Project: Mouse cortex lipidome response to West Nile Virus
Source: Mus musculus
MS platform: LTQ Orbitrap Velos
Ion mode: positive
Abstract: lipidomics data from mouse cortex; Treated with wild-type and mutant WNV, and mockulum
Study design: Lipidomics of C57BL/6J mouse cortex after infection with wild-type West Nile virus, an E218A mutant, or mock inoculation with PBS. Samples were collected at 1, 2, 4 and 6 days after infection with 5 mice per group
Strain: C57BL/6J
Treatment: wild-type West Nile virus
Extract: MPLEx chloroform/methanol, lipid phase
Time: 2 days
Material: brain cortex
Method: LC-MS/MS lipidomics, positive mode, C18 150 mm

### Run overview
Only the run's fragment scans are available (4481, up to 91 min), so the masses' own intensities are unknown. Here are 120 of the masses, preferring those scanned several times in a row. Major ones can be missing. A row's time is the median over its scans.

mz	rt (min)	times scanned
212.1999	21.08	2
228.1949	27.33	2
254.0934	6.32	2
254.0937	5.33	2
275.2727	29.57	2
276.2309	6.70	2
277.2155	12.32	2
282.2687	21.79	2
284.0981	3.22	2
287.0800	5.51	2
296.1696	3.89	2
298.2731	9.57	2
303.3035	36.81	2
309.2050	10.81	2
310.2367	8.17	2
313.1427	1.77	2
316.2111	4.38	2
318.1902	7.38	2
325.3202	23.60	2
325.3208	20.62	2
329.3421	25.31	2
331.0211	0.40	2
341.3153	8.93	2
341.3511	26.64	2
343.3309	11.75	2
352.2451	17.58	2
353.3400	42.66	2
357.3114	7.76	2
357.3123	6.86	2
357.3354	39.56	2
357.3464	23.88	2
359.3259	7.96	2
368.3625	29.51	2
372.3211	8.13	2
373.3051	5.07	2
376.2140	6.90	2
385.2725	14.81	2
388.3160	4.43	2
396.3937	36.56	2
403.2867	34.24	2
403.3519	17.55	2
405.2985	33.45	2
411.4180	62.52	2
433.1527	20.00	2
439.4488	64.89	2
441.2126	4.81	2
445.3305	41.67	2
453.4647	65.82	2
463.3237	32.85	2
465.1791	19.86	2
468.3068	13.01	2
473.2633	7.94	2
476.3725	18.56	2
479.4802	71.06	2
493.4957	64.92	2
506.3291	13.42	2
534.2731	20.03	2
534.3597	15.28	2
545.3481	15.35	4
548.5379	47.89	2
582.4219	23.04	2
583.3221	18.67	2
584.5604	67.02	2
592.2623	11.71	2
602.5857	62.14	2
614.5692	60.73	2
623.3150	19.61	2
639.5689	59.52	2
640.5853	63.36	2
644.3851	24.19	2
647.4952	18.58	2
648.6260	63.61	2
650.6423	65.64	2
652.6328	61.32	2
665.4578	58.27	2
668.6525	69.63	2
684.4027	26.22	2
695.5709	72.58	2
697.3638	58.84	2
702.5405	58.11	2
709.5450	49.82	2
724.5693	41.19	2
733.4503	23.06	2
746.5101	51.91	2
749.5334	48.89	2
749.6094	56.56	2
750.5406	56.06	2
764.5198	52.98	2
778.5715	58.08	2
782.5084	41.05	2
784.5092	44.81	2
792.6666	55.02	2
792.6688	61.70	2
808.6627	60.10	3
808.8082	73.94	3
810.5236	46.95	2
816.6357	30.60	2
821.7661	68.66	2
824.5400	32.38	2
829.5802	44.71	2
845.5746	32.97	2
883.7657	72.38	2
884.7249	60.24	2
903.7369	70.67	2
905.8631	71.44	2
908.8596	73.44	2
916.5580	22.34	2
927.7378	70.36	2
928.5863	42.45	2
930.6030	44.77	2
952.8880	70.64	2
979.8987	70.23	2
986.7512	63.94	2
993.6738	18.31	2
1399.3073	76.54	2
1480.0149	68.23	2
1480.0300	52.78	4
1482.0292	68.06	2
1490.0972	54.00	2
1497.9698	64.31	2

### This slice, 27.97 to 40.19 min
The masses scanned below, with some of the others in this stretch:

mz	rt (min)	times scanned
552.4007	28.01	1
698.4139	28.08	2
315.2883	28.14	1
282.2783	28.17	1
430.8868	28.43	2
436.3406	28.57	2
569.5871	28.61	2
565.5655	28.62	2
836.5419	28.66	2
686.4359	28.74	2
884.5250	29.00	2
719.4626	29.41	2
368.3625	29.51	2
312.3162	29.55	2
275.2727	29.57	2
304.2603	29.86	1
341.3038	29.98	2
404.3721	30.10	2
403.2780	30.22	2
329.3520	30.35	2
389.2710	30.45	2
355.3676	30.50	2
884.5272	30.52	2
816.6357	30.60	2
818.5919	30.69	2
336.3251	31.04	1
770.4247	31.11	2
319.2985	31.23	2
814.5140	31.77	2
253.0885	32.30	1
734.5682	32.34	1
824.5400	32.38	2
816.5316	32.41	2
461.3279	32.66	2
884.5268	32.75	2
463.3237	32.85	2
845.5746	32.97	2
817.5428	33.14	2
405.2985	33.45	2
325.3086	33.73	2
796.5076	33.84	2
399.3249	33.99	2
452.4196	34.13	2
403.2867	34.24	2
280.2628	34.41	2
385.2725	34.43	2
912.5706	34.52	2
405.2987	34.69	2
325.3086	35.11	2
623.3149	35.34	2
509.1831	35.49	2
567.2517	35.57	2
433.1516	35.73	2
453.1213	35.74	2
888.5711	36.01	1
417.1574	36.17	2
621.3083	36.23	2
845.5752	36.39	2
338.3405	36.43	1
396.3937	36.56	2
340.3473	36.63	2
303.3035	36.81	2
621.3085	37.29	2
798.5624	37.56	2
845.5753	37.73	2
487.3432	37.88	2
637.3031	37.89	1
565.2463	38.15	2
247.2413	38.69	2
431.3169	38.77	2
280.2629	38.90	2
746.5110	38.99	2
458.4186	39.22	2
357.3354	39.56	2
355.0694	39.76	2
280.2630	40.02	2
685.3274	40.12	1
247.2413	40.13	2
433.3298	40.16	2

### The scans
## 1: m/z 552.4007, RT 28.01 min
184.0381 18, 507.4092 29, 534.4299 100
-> Best ion formula, uncertain: C28H59NO7P+. This scan alone may not settle the call. Much of the strong signal is not assigned to this ion.

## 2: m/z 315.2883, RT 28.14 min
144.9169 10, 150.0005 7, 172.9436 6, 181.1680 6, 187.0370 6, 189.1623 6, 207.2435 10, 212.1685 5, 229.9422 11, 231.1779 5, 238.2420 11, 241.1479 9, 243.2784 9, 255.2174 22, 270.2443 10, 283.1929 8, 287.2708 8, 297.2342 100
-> Best ion formula, uncertain: C19H39O3+. This scan alone may not settle the call. Much of the strong signal is not assigned to this ion.

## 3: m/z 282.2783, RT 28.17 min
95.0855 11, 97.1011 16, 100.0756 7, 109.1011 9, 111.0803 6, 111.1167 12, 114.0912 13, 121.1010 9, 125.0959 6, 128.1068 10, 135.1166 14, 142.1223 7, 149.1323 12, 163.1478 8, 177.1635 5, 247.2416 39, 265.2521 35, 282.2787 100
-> A weak lead: FA 18:1 amide, C18H35NO, [M+H]+. Estimated probability 0.53.
Assigned peaks:
- 95.0855 C7H11+
- 97.1011 C7H13+
- 100.0756 C5H10NO+
- 109.1011 C8H13+
- 111.0803 C7H11O+
- 111.1167 C8H15+
- 114.0912 C6H12NO+
- 121.1010 C9H13+
- 125.0959 C8H13O+
- 128.1068 C7H14NO+
- 135.1166 C10H15+
- 142.1223 C8H16NO+
- 149.1323 C11H17+
- 247.2416 C18H31+
- 265.2521 C18H33O+
- 282.2787 precursor

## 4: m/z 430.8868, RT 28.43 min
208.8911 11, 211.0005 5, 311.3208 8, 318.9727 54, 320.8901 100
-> Likely inorganic or metal-containing ion. This scan alone may not settle the call. Estimated probability 0.78.

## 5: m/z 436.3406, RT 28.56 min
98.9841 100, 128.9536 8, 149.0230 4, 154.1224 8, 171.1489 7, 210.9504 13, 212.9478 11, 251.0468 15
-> Best ion formula, uncertain: C26H46NO4+. This scan alone may not settle the call. Much of the strong signal is not assigned to this ion.

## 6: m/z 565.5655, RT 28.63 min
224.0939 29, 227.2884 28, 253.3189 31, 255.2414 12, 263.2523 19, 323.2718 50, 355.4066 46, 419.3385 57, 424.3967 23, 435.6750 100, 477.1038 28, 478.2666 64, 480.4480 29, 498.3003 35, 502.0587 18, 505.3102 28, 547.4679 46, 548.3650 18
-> The ion is C36H73N2O2+. This scan alone may not settle the call.

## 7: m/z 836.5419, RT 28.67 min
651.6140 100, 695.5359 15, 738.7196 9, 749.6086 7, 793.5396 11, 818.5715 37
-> The ion is C46H79NO10P+. This scan alone may not settle the call. Much of the strong signal is not assigned to this ion.

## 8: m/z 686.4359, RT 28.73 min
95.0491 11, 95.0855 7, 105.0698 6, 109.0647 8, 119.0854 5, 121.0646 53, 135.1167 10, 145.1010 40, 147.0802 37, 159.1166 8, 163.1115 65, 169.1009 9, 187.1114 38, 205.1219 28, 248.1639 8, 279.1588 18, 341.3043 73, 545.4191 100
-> Neutral losses: C2H8NO4P to 545.4191. Tentative formulas, best first: C36H65NO9P+ 0.53. Assuming C36H65NO9P+: assigned product ions: 545.4191 C34H57O5+, 341.3043 C21H41O3+, 279.1588 C16H23O4+, 248.1639 C15H22NO2+, 205.1219 C13H17O2+, 187.1114 C13H15O+, 169.1009 C13H13+, 163.1115 C11H15O+, 159.1166 C12H15+, 147.0802 C10H11O+, 145.1010 C11H13+, 135.1167 C10H15+, 121.0646 C8H9O+, 119.0854 C9H11+, 109.0647 C7H9O+, 105.0698 C8H9+, 95.0855 C7H11+, 95.0491 C6H7O+.

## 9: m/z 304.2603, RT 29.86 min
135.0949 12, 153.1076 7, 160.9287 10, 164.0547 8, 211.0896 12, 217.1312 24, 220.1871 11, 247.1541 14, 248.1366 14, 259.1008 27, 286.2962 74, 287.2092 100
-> The ion is C18H35NNaO+. Another ion of the same compound would help confirm this.

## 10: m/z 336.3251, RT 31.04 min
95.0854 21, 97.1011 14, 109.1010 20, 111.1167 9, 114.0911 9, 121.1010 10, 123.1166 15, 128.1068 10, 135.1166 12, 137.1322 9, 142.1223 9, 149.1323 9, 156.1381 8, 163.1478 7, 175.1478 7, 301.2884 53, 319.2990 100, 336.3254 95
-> The ion is C22H42NO+. Estimated probability 0.99.
Assigned peaks:
- 95.0854 C7H11+
- 97.1011 C7H13+
- 109.1010 C8H13+
- 111.1167 C8H15+
- 114.0911 C6H12NO+
- 121.1010 C9H13+
- 123.1166 C9H15+
- 128.1068 C7H14NO+
- 135.1166 C10H15+
- 137.1322 C10H17+
- 142.1223 C8H16NO+
- 149.1323 C11H17+
- 156.1381 C9H18NO+
- 163.1478 C12H19+
- 175.1478 C13H19+
- 301.2884 C22H37+
- 319.2990 C22H39O+
- 336.3254 precursor

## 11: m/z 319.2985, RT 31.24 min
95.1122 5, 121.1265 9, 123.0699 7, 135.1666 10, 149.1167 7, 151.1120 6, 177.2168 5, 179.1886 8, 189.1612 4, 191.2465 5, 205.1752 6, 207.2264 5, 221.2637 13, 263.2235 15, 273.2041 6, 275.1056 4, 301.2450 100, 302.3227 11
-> The ion is C22H39O+. This scan alone may not settle the call. Much of the strong signal is not assigned to this ion.

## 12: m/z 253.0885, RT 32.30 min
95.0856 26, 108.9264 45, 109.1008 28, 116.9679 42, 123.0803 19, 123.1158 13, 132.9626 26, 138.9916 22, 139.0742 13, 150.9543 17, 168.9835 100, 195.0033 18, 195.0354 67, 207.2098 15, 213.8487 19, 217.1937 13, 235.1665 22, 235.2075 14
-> By mass alone: 123.0803 C8H11O+, 109.1008 C8H13+, 95.0856 C7H11+.

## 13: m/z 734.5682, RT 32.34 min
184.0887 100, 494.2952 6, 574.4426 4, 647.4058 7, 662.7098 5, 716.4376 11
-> Best ion formula, uncertain: C40H81NO8P+. Estimated probability 0.66.

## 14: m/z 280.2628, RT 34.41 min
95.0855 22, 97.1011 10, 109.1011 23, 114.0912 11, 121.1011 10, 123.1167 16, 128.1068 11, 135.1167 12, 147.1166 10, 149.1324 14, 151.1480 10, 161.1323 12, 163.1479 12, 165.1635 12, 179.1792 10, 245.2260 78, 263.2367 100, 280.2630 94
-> Likely the lipid FA 18:2 amide (C18H33NO, [M+H]+). Estimated probability 0.76.
Assigned peaks:
- 95.0855 C7H11+
- 97.1011 C7H13+
- 109.1011 C8H13+
- 114.0912 C6H12NO+
- 121.1011 C9H13+
- 123.1167 C9H15+
- 128.1068 C7H14NO+
- 135.1167 C10H15+
- 147.1166 C11H15+
- 149.1324 C11H17+
- 151.1480 C11H19+
- 163.1479 C12H19+
- 165.1635 C12H21+
- 179.1792 C13H23+
- 245.2260 C18H29+
- 263.2367 C18H31O+
- 280.2630 precursor

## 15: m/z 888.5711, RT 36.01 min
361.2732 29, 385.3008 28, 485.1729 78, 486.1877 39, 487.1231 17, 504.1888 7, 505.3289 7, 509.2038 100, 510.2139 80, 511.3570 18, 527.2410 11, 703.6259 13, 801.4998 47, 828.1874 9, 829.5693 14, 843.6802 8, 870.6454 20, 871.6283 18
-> Best ion formula, uncertain: C50H83NO10P+.

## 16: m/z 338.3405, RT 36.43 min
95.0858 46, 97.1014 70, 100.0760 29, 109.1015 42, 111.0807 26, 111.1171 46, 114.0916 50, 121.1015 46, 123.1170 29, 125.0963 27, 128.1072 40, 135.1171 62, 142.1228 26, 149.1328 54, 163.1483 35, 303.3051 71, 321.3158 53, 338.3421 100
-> Lipid FA 22:1 amide (C22H43NO, [M+H]+); chains and positions are not fixed. Estimated probability 0.98.
Assigned peaks:
- 95.0858 C7H11+
- 97.1014 C7H13+
- 100.0760 C5H10NO+
- 109.1015 C8H13+
- 111.0807 C7H11O+
- 111.1171 C8H15+
- 114.0916 C6H12NO+
- 121.1015 C9H13+
- 123.1170 C9H15+
- 125.0963 C8H13O+
- 128.1072 C7H14NO+
- 135.1171 C10H15+
- 142.1228 C8H16NO+
- 149.1328 C11H17+
- 163.1483 C12H19+
- 303.3051 C22H39+
- 321.3158 C22H41O+
- 338.3421 precursor

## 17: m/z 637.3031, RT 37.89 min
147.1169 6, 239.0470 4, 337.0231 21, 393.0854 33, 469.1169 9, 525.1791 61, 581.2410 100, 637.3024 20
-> Neutral losses: C4H8 to 581.2410. By mass alone: 147.1169 C11H15+. Tentative formulas, best first: C28H46N4NaO11+ 0.09.

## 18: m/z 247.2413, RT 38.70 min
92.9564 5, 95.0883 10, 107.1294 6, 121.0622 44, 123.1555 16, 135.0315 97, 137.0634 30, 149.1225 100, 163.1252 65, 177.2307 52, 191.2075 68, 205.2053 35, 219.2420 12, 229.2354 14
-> The ion is C18H31+. This scan alone may not settle the call. Much of the strong signal is not assigned to this ion.

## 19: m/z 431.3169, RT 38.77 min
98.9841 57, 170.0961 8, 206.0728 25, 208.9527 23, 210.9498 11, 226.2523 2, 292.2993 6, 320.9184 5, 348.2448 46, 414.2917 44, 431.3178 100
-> Neutral losses: NH3 to 414.2917. By mass alone: 170.0961 C12H12N+.

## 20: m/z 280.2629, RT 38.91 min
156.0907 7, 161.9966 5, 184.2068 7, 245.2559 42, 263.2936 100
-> The ion is C18H34NO+. This scan alone may not settle the call. Much of the strong signal is not assigned to this ion.

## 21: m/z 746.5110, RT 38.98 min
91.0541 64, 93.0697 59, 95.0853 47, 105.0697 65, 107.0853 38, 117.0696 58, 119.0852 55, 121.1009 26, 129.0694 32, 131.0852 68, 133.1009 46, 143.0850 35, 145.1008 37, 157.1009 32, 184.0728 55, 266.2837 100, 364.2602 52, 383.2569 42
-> Best ion formula, uncertain: C43H73NO7P+. Estimated probability 0.68.
Assigned peaks:
- 91.0541 C7H7+
- 93.0697 C7H9+
- 95.0853 C7H11+
- 105.0697 C8H9+
- 107.0853 C8H11+
- 117.0696 C9H9+
- 119.0852 C9H11+
- 121.1009 C9H13+
- 129.0694 C10H9+
- 131.0852 C10H11+
- 133.1009 C10H13+
- 143.0850 C11H11+
- 145.1008 C11H13+
- 157.1009 C12H13+
- 184.0728 C5H15NO4P+
- 266.2837 C18H36N+
- 364.2602 C18H39NO4P+

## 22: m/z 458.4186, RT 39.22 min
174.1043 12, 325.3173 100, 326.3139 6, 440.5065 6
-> The ion is C27H56NO4+. This scan alone may not settle the call.

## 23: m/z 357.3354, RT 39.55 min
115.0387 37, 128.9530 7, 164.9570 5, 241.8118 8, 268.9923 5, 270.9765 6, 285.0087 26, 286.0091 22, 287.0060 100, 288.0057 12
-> Best ion formula, uncertain: C22H45O3+. Another ion of the same compound would help confirm this. Much of the strong signal is not assigned to this ion.

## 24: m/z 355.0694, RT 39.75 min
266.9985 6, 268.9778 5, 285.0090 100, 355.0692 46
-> Likely siloxane background ion. Estimated probability 0.95.

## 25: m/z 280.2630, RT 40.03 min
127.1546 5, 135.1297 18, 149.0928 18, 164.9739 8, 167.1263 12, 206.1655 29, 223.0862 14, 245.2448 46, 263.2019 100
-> The ion is C18H34NO+. This scan alone may not settle the call. Much of the strong signal is not assigned to this ion.

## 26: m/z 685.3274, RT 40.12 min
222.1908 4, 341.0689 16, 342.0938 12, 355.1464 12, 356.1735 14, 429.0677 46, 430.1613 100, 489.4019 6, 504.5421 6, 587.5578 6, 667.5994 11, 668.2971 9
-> Tentative formulas, best first: C34H50N2NaO11+ 0.28; C36H49N2O11+ 0.14.

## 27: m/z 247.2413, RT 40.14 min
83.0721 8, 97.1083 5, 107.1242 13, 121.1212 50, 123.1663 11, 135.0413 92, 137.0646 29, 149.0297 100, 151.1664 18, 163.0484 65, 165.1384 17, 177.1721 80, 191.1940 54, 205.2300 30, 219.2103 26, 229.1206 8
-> The ion is C18H31+. This scan alone may not settle the call. Much of the strong signal is not assigned to this ion.

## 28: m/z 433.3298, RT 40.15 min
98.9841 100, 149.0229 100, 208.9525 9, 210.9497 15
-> Best ion formula, uncertain: C27H45O4+. Much of the strong signal is not assigned to this ion.

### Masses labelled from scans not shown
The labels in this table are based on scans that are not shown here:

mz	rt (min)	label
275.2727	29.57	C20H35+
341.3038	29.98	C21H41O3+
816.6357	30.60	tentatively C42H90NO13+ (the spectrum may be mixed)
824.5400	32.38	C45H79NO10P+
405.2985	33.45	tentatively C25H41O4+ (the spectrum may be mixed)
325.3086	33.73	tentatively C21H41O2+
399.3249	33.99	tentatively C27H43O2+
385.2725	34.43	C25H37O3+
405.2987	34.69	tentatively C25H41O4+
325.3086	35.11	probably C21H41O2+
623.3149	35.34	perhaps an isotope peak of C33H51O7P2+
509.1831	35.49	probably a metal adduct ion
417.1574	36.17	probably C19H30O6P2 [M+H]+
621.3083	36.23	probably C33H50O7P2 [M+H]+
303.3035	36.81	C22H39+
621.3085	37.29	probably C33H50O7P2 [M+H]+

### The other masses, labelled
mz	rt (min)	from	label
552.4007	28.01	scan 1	tentatively C28H59NO7P+ (the spectrum may be mixed)
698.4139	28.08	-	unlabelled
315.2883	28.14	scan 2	tentatively C19H39O3+ (the spectrum may be mixed)
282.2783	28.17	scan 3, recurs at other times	tentatively FA 18:1 amide, C18H35NO [M+H]+, usually a lab contaminant (perhaps background, or a peak's tail)
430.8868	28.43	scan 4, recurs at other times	probably an inorganic or metal-containing ion (perhaps background, or a peak's tail)
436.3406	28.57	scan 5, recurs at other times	tentatively C26H46NO4+ (the spectrum may be mixed) (perhaps background, or a peak's tail)
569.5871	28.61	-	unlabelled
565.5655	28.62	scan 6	probably C36H73N2O2+
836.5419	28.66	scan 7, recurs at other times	probably C46H79NO10P+ (the spectrum may be mixed) (perhaps background, or a peak's tail)
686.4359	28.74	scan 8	unlabelled
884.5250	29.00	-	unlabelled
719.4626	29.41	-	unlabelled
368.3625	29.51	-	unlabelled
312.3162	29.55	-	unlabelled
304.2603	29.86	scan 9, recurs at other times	probably C18H35NNaO+ (perhaps background, or a peak's tail)
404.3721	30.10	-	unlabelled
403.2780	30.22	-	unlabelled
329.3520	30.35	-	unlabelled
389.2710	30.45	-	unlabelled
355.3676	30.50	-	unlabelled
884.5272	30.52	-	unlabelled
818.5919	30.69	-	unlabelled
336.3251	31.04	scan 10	C22H42NO+
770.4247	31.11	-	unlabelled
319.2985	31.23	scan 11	probably C22H39O+ (the spectrum may be mixed)
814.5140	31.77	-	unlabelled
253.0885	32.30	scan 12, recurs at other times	unlabelled (perhaps background, or a peak's tail)
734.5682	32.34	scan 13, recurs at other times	tentatively C40H81NO8P+ (perhaps background, or a peak's tail)
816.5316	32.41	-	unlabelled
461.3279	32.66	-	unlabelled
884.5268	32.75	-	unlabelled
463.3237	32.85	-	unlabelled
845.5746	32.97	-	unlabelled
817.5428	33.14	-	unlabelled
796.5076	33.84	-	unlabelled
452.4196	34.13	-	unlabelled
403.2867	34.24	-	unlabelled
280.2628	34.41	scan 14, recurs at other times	likely FA 18:2 amide, C18H33NO [M+H]+ (perhaps background, or a peak's tail)
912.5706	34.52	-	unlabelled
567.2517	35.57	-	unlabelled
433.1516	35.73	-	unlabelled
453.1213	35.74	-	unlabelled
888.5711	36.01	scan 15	tentatively C50H83NO10P+
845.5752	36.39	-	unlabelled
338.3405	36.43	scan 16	FA 22:1 amide, C22H43NO [M+H]+, usually a lab contaminant
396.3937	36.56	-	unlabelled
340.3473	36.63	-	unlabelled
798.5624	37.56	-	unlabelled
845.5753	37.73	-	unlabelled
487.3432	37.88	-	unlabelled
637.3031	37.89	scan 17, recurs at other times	unlabelled (perhaps background, or a peak's tail)
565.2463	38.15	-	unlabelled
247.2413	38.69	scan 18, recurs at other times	probably C18H31+ (the spectrum may be mixed) (perhaps background, or a peak's tail)
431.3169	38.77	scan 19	unlabelled
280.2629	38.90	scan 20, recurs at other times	probably C18H34NO+ (the spectrum may be mixed) (perhaps background, or a peak's tail)
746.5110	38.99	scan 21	tentatively C43H73NO7P+
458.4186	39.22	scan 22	probably C27H56NO4+
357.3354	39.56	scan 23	tentatively C22H45O3+ (the spectrum may be mixed)
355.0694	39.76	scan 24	probably a siloxane background ion
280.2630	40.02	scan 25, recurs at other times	probably C18H34NO+ (the spectrum may be mixed) (perhaps background, or a peak's tail)
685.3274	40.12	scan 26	unlabelled
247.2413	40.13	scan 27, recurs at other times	probably C18H31+ (the spectrum may be mixed) (perhaps background, or a peak's tail)
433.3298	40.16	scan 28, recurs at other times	tentatively C27H45O4+ (the spectrum may be mixed) (perhaps background, or a peak's tail)